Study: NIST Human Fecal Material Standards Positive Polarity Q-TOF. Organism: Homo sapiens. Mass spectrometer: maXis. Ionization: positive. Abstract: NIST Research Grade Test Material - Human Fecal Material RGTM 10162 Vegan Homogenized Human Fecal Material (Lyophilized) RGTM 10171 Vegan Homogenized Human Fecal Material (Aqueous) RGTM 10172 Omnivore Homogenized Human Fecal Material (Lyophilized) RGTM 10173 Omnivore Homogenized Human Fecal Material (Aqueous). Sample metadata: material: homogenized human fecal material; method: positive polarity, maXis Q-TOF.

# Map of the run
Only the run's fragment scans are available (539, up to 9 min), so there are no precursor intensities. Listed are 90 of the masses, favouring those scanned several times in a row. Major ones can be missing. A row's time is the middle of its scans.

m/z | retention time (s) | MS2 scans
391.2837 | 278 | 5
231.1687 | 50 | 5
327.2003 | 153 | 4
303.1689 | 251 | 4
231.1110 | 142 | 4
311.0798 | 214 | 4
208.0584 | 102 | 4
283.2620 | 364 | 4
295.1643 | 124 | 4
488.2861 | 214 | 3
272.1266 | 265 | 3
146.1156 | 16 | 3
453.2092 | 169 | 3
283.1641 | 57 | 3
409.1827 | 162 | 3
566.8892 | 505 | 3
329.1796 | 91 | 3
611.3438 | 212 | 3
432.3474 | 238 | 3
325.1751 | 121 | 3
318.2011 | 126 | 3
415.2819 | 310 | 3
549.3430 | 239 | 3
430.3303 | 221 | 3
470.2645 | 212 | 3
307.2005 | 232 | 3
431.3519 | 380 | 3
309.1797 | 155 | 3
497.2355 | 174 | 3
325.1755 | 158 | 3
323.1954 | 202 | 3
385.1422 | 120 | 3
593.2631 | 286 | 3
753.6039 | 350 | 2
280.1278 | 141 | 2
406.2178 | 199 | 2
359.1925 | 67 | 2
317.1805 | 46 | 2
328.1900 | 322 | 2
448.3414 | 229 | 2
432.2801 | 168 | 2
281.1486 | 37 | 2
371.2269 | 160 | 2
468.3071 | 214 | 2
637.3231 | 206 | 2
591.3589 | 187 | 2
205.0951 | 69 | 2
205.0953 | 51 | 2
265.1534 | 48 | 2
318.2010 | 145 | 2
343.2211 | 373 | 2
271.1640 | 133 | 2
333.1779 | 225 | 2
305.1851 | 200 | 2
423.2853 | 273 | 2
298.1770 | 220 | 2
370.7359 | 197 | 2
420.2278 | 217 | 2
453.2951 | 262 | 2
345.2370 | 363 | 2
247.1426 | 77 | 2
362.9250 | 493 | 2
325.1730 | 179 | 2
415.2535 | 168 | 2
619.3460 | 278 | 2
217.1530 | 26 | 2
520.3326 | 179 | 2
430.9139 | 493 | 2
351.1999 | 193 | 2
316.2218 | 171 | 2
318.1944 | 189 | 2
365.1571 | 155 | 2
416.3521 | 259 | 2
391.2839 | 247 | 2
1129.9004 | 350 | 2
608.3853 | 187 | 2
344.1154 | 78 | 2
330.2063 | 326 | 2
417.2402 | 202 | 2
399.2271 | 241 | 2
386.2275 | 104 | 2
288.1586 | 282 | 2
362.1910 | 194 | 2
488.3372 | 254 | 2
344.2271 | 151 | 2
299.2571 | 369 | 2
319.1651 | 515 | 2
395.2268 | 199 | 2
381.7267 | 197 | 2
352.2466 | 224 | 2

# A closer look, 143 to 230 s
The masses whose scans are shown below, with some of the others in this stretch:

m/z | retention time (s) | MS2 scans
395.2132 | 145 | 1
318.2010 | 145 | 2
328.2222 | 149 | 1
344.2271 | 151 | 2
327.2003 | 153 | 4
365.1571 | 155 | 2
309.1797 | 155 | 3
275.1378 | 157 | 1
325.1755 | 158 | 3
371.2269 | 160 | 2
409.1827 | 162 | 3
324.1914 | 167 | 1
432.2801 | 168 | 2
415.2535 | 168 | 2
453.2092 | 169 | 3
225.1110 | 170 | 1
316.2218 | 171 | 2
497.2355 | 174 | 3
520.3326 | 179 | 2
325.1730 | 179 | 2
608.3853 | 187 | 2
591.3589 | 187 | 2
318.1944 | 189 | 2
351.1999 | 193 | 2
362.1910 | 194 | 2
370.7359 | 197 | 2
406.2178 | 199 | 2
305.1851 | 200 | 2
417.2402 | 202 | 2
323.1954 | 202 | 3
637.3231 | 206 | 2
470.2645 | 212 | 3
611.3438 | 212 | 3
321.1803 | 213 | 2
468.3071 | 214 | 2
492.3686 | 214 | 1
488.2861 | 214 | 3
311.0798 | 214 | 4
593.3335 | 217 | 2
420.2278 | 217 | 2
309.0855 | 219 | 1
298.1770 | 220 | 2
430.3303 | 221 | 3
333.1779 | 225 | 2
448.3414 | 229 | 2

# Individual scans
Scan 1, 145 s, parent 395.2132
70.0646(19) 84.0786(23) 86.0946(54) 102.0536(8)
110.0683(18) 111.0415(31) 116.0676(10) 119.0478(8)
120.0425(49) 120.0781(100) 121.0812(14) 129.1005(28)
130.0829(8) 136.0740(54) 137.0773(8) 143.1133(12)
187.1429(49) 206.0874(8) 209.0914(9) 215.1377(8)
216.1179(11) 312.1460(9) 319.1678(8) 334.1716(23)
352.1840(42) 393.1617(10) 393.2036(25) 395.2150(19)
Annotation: Fragments with one fitting formula: 102.0536 C4H8NO2+, 86.0946 C5H12N+, 84.0786 C5H10N+, 70.0646 C4H8N+. Often a marker: 86.0946 (leucine or isoleucine immonium), 84.0786 (lysine or pipecolate immonium), 70.0646 (proline immonium); isomers are possible.

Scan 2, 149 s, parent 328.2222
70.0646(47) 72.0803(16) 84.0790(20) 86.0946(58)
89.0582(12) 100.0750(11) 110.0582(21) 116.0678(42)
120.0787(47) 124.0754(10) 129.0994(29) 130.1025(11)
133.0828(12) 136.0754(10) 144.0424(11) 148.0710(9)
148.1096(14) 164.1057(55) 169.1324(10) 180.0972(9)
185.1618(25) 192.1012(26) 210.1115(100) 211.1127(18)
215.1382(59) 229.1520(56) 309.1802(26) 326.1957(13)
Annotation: Ion C16H30N3O4+, likely [M+H]+ of C16H29N3O4; structure open. (p = 0.93).
Fragment ions: m/z 229.1520 C11H21N2O3+; m/z 215.1382 C10H19N2O3+; m/z 210.1115 C11H16NO3+; m/z 185.1618 C10H21N2O+; m/z 180.0972 C5H14N3O4+; m/z 169.1324 C9H17N2O+; m/z 164.1057 C10H14NO+; m/z 148.1096 C10H14N+; m/z 148.0710 C4H10N3O3+; m/z 144.0424 C9H6NO+; m/z 136.0754 C8H10NO+; m/z 129.0994 C6H13N2O+; m/z 124.0754 C7H10NO+; m/z 120.0787 C8H10N+; m/z 110.0582 C6H8NO+; m/z 100.0750 C5H10NO+; m/z 86.0946 C5H12N+; m/z 84.0790 C5H10N+; m/z 72.0803 C4H10N+; m/z 70.0646 C4H8N+

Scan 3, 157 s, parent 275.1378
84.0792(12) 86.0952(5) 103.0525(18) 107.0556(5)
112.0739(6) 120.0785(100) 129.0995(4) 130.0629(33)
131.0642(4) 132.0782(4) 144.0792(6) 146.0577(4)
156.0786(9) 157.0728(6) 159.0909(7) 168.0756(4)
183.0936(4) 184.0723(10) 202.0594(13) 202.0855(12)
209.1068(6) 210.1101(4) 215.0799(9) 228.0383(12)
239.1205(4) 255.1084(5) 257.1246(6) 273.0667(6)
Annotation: Ion C15H19N2O3+, likely [M+H]+ of C15H18N2O3; structure open. (p = 0.82).
Fragment ions: m/z 257.1246 C15H17N2O2+; m/z 215.0799 C12H11N2O2+; m/z 210.1101 C11H16NO3+; m/z 209.1068 C14H13N2+; m/z 202.0855 C12H12NO2+; m/z 159.0909 C10H11N2+; m/z 156.0786 C11H10N+; m/z 146.0577 C9H8NO+; m/z 144.0792 C10H10N+; m/z 130.0629 C9H8N+; m/z 120.0785 C8H10N+; m/z 112.0739 C6H10NO+; m/z 103.0525 C8H7+; m/z 86.0952 C5H12N+; m/z 84.0792 C5H10N+

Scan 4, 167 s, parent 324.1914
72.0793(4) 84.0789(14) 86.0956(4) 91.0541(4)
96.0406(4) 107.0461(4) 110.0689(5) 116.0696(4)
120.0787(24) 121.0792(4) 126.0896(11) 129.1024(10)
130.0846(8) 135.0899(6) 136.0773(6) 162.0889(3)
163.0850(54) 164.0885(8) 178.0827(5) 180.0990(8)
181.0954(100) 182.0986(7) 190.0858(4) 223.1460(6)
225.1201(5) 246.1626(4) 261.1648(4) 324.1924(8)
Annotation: Formula only (level 4): C16H25N3O4, [M+H]+.
Fragment ions: m/z 324.1924 precursor; m/z 225.1201 C11H17N2O3+; m/z 181.0954 C9H13N2O2+; m/z 180.0990 C10H14NO2+; m/z 163.0850 C9H11N2O+; m/z 135.0899 C8H11N2+; m/z 130.0846 C6H12NO2+; m/z 129.1024 C6H13N2O+; m/z 126.0896 C7H12NO+; m/z 120.0787 C8H10N+; m/z 110.0689 C5H8N3+; m/z 84.0789 C5H10N+; m/z 72.0793 C4H10N+

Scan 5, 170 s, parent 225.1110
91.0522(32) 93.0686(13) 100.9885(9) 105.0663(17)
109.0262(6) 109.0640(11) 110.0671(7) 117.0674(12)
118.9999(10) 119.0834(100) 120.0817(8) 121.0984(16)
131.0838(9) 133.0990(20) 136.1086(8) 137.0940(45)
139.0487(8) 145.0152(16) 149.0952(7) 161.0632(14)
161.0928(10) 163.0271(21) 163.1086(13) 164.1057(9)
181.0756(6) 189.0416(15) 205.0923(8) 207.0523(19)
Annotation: The ion is C12H17O4+. (p = 1.00).
Fragment ions: m/z 163.1086 C11H15O+; m/z 149.0952 C10H13O+; m/z 137.0940 C9H13O+; m/z 133.0990 C10H13+; m/z 131.0838 C10H11+; m/z 119.0834 C9H11+; m/z 117.0674 C9H9+; m/z 109.0640 C7H9O+; m/z 109.0262 C6H5O2+; m/z 93.0686 C7H9+; m/z 91.0522 C7H7+

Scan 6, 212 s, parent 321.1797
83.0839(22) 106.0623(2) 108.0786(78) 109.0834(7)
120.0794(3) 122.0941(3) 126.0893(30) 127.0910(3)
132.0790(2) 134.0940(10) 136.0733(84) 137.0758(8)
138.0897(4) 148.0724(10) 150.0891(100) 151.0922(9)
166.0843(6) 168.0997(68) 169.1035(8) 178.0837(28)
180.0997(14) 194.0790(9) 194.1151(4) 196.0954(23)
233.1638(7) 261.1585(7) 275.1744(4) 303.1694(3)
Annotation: Ion C17H25N2O4+, likely [M+H]+ of C17H24N2O4; structure open. (p = 0.89).
Fragment ions: m/z 275.1744 C16H23N2O2+; m/z 261.1585 C15H21N2O2+; m/z 233.1638 C14H21N2O+; m/z 196.0954 C10H14NO3+; m/z 194.0790 C10H12NO3+; m/z 180.0997 C10H14NO2+; m/z 178.0837 C10H12NO2+; m/z 168.0997 C9H14NO2+; m/z 166.0843 C9H12NO2+; m/z 150.0891 C9H12NO+; m/z 138.0897 C8H12NO+; m/z 136.0733 C8H10NO+; m/z 134.0940 C9H12N+; m/z 126.0893 C7H12NO+; m/z 108.0786 C7H10N+; m/z 83.0839 C6H11+

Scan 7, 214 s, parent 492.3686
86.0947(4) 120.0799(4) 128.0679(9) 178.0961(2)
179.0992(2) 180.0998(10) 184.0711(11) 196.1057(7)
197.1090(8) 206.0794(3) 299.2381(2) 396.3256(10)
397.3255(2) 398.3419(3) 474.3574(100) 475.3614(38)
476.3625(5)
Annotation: Ion C29H50NO5+, likely [M+H]+ of C29H49NO5; structure open. (p = 0.74).
Fragment ions: m/z 474.3574 C29H48NO4+; m/z 396.3256 C27H42NO+; m/z 180.0998 C10H14NO2+; m/z 128.0679 C6H10NO2+

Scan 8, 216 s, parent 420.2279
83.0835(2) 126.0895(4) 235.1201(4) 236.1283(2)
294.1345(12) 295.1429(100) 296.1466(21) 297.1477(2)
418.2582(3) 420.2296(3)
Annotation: Best ion formula, uncertain: C25H30N3O3+. (p = 0.71).
Fragment ions: m/z 126.0895 C7H12NO+

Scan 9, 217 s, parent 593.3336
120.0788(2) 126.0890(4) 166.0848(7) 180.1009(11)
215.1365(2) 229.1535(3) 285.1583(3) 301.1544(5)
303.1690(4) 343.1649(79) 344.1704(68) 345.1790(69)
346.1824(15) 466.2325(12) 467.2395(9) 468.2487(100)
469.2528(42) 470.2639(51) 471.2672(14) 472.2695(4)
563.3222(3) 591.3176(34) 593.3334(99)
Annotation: Ion C33H45N4O6+, likely [M+H]+ of C33H44N4O6; structure open. (p = 0.86). Class: Tetrapyrroles and derivatives.
Fragment ions: m/z 593.3334 precursor; m/z 467.2395 C28H35O6+; m/z 344.1704 C22H22N3O+; m/z 180.1009 C10H14NO2+; m/z 166.0848 C9H12NO2+
Possible structures for C33H44N4O6 [M+H]+ (probability): CCC1=C(C)C(=O)NC1CC1=NC(=Cc2[nH]c(CC3NC(=O)C(CC)C3C)c(C)c2CCC(=O)O)C(CCC(=O)O)=C1C (in silico) 12%; CCC=C(C)C(Cc1[nH]c(C=C2N=C(CC3NC(=O)C(C)=C3CC)C(C)=C2CCC(=O)O)c(CCC(=O)O)c1C)NC=O 4%; none of these 84%

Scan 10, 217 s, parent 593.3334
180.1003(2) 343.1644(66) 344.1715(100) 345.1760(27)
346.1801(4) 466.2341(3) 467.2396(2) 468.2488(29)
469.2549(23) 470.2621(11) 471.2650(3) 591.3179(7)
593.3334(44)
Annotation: Ion C33H45N4O6+, likely [M+H]+ of C33H44N4O6; structure open. (p = 0.88). Class: Tetrapyrroles and derivatives.
Fragment ions: m/z 593.3334 precursor; m/z 469.2549 C28H37O6+; m/z 344.1715 C22H22N3O+
Possible structures for C33H44N4O6 [M+H]+ (probability): CCC1=C(C)C(=O)NC1CC1=NC(=Cc2[nH]c(CC3NC(=O)C(CC)C3C)c(C)c2CCC(=O)O)C(CCC(=O)O)=C1C (in silico) 12%; CCC=C(C)C(Cc1[nH]c(C=C2N=C(CC3NC(=O)C(C)=C3CC)C(C)=C2CCC(=O)O)c(CCC(=O)O)c1C)NC=O 4%; none of these 84%

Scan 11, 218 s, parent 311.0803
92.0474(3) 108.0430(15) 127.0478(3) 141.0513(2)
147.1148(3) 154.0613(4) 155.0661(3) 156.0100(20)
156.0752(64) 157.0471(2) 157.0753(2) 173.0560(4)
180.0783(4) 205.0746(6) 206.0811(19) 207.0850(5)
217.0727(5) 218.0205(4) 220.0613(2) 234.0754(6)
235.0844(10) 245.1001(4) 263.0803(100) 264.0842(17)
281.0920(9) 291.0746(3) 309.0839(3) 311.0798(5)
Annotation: The ion is C12H15N4O4S+.

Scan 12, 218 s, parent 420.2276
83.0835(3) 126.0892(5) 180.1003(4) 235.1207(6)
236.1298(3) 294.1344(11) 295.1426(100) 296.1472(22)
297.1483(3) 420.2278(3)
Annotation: Best ion formula, uncertain: C25H30N3O3+. (p = 0.71).
Fragment ions: m/z 420.2278 precursor; m/z 235.1207 C16H15N2+; m/z 180.1003 C10H14NO2+; m/z 126.0892 C7H12NO+

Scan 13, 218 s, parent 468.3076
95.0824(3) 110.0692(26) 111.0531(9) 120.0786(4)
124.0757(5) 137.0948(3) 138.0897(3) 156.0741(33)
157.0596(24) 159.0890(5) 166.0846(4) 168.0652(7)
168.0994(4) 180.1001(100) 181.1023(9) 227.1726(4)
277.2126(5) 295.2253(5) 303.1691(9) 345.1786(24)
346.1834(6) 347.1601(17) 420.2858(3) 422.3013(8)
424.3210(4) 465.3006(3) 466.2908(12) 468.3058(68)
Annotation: Best ion formula, uncertain: C24H42N3O6+. (p = 0.77).
Fragment ions: m/z 468.3058 precursor; m/z 422.3013 C23H40N3O4+; m/z 295.2253 C18H31O3+; m/z 277.2126 C18H29O2+; m/z 227.1726 C12H23N2O2+; m/z 180.1001 C10H14NO2+; m/z 168.0994 C9H14NO2+; m/z 168.0652 C8H10NO3+; m/z 159.0890 C10H11N2+; m/z 157.0596 C6H9N2O3+; m/z 156.0741 C6H10N3O2+; m/z 124.0757 C7H10NO+; m/z 120.0786 C8H10N+; m/z 111.0531 C5H7N2O+; m/z 110.0692 C5H8N3+

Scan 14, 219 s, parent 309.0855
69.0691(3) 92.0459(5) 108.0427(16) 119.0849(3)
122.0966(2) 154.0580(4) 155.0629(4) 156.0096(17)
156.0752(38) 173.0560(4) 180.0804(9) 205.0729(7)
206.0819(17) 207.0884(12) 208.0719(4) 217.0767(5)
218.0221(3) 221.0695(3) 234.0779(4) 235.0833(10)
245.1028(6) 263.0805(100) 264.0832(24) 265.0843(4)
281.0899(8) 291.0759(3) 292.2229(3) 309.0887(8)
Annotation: [M+H]+ of C17H12N2O4, probably Flazin, O=C(O)c1cc2c([nH]c3ccccc32)c(-c2ccc(CO)o2)n1. (p = 0.78).
Fragment ions: m/z 281.0899 C16H13N2O3+; m/z 263.0805 C16H11N2O2+; m/z 235.0833 C15H11N2O+; m/z 207.0884 C14H11N2+; m/z 205.0729 C14H9N2+; m/z 180.0804 C13H10N+; m/z 108.0427 C6H6NO+
Possible structures for C17H12N2O4 [M+H]+ (probability): Flazin, O=C(O)c1cc2c([nH]c3ccccc32)c(-c2ccc(CO)o2)n1 78%; none of these 22%

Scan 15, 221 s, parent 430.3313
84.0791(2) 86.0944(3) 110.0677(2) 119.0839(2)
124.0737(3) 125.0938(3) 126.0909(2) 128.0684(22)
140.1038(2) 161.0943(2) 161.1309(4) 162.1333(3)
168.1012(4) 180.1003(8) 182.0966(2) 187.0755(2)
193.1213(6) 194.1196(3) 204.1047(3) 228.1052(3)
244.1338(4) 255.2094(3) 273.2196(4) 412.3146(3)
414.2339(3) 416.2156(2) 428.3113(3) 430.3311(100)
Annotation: Best ion formula, uncertain: C27H44NO3+. (p = 0.80).
Fragment ions: m/z 430.3311 precursor; m/z 412.3146 C27H42NO2+; m/z 273.2196 C19H29O+; m/z 255.2094 C19H27+; m/z 193.1213 C12H17O2+; m/z 187.0755 C12H11O2+; m/z 180.1003 C10H14NO2+; m/z 168.1012 C9H14NO2+; m/z 161.1309 C12H17+; m/z 161.0943 C11H13O+; m/z 128.0684 C6H10NO2+; m/z 126.0909 C7H12NO+; m/z 125.0938 C8H13O+; m/z 124.0737 C7H10NO+; m/z 119.0839 C9H11+; m/z 86.0944 C5H12N+; m/z 84.0791 C5H10N+

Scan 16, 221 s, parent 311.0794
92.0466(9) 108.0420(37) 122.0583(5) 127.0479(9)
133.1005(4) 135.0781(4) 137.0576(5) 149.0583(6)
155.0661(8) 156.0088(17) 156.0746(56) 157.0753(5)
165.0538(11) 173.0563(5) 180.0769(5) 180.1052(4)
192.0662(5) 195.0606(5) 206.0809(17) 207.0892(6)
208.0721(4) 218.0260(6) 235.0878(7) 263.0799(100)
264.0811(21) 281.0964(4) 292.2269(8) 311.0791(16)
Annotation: The ion is C12H15N4O4S+.

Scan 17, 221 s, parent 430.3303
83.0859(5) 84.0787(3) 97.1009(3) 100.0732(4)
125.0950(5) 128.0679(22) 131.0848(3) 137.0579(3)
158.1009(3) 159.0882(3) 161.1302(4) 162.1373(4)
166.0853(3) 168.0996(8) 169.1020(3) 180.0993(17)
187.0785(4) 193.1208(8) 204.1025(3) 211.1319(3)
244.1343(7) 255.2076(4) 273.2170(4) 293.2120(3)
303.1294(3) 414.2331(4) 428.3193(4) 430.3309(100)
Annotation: Best ion formula, uncertain: C27H44NO3+. (p = 0.55).
Fragment ions: m/z 430.3309 precursor; m/z 273.2170 C19H29O+; m/z 255.2076 C19H27+; m/z 211.1319 C12H19O3+; m/z 193.1208 C12H17O2+; m/z 180.0993 C10H14NO2+; m/z 168.0996 C9H14NO2+; m/z 166.0853 C9H12NO2+; m/z 161.1302 C12H17+; m/z 137.0579 C8H9O2+; m/z 131.0848 C10H11+; m/z 128.0679 C6H10NO2+; m/z 125.0950 C8H13O+; m/z 100.0732 C5H10NO+; m/z 97.1009 C7H13+; m/z 84.0787 C5H10N+; m/z 83.0859 C6H11+

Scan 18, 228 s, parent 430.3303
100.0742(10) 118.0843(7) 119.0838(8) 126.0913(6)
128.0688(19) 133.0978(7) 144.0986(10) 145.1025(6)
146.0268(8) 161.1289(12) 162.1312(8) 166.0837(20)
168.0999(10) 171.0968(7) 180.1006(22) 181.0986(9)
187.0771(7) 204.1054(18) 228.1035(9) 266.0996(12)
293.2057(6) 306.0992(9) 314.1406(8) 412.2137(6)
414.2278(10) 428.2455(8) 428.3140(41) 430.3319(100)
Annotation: Best ion formula, uncertain: C27H44NO3+.

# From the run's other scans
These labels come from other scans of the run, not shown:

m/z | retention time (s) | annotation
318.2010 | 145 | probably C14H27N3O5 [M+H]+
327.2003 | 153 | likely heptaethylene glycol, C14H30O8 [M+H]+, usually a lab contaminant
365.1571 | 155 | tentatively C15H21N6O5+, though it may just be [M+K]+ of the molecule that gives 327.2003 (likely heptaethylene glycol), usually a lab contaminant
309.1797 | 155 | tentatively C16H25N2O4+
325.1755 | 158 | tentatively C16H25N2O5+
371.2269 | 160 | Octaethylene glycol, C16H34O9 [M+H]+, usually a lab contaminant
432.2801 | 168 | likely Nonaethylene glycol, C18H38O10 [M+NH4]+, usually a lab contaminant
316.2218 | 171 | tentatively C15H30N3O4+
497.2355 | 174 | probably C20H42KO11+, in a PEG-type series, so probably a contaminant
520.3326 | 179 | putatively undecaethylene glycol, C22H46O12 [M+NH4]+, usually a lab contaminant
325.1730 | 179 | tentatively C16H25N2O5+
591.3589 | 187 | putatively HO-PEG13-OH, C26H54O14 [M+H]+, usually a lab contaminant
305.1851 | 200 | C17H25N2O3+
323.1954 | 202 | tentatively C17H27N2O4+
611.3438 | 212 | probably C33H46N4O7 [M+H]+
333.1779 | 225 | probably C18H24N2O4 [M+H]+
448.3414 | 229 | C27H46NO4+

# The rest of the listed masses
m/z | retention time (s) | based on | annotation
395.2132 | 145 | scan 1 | unknown
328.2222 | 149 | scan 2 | probably C16H29N3O4 [M+H]+
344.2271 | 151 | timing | probably [M+NH4]+ of the molecule that gives 327.2003 (likely heptaethylene glycol), usually a lab contaminant
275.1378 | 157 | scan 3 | probably C15H18N2O3 [M+H]+
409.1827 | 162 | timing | probably [M+K]+ of the molecule that gives 371.2269 (Octaethylene glycol), usually a lab contaminant
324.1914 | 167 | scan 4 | probably C16H25N3O4 [M+H]+
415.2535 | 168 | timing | probably [M+H]+ of the molecule that gives 432.2801 (likely Nonaethylene glycol), usually a lab contaminant
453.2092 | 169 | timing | probably [M+K]+ of the molecule that gives 432.2801 (likely Nonaethylene glycol), usually a lab contaminant
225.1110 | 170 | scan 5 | C12H17O4+
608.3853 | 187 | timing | probably [M+NH4]+ of the molecule that gives 591.3589 (putatively HO-PEG13-OH), usually a lab contaminant
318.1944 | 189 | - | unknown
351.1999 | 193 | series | probably an ethoxylated polymer, in a series 44.026 Da apart in neutral mass
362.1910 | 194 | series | probably an ethoxylated polymer, in a series 44.026 Da apart in neutral mass
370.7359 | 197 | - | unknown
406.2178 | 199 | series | probably an ethoxylated polymer, in a series 44.026 Da apart in neutral mass
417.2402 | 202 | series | probably an ethoxylated polymer, in a series 44.026 Da apart in neutral mass
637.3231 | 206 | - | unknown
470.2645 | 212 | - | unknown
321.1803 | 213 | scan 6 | probably C17H24N2O4 [M+H]+
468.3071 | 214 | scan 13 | tentatively C24H42N3O6+
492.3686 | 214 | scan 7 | probably C29H49NO5 [M+H]+
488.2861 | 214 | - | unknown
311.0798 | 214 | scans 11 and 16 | probably C12H15N4O4S+
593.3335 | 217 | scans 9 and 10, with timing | probably [M+H-H2O]+ of the molecule that gives 611.3438 (C33H46N4O7)
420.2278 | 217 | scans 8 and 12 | tentatively C25H30N3O3+
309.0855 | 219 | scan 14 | likely Flazin, C17H12N2O4 [M+H]+
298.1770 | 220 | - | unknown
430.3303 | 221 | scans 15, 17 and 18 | tentatively C27H44NO3+

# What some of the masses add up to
- At 153 s, 2 masses probably come from one molecule, likely heptaethylene glycol (C14H30O8), usually a lab contaminant: 327.2003 [M+H]+ and 344.2271 [M+NH4]+.
- At 160 s, 2 masses probably come from one molecule, Octaethylene glycol (C16H34O9), usually a lab contaminant: 371.2269 [M+H]+ and 409.1827 [M+K]+.
- At 168 s, 3 masses probably come from one molecule, likely Nonaethylene glycol (C18H38O10), usually a lab contaminant: 432.2801 [M+NH4]+, 415.2535 [M+H]+ and 453.2092 [M+K]+.
- At 187 s, 2 masses probably come from one molecule, putatively HO-PEG13-OH (C26H54O14), usually a lab contaminant: 591.3589 [M+H]+ and 608.3853 [M+NH4]+.
- At 212 s, 2 masses probably come from one molecule, C33H46N4O7: 611.3438 [M+H]+ and 593.3335 [M+H-H2O]+.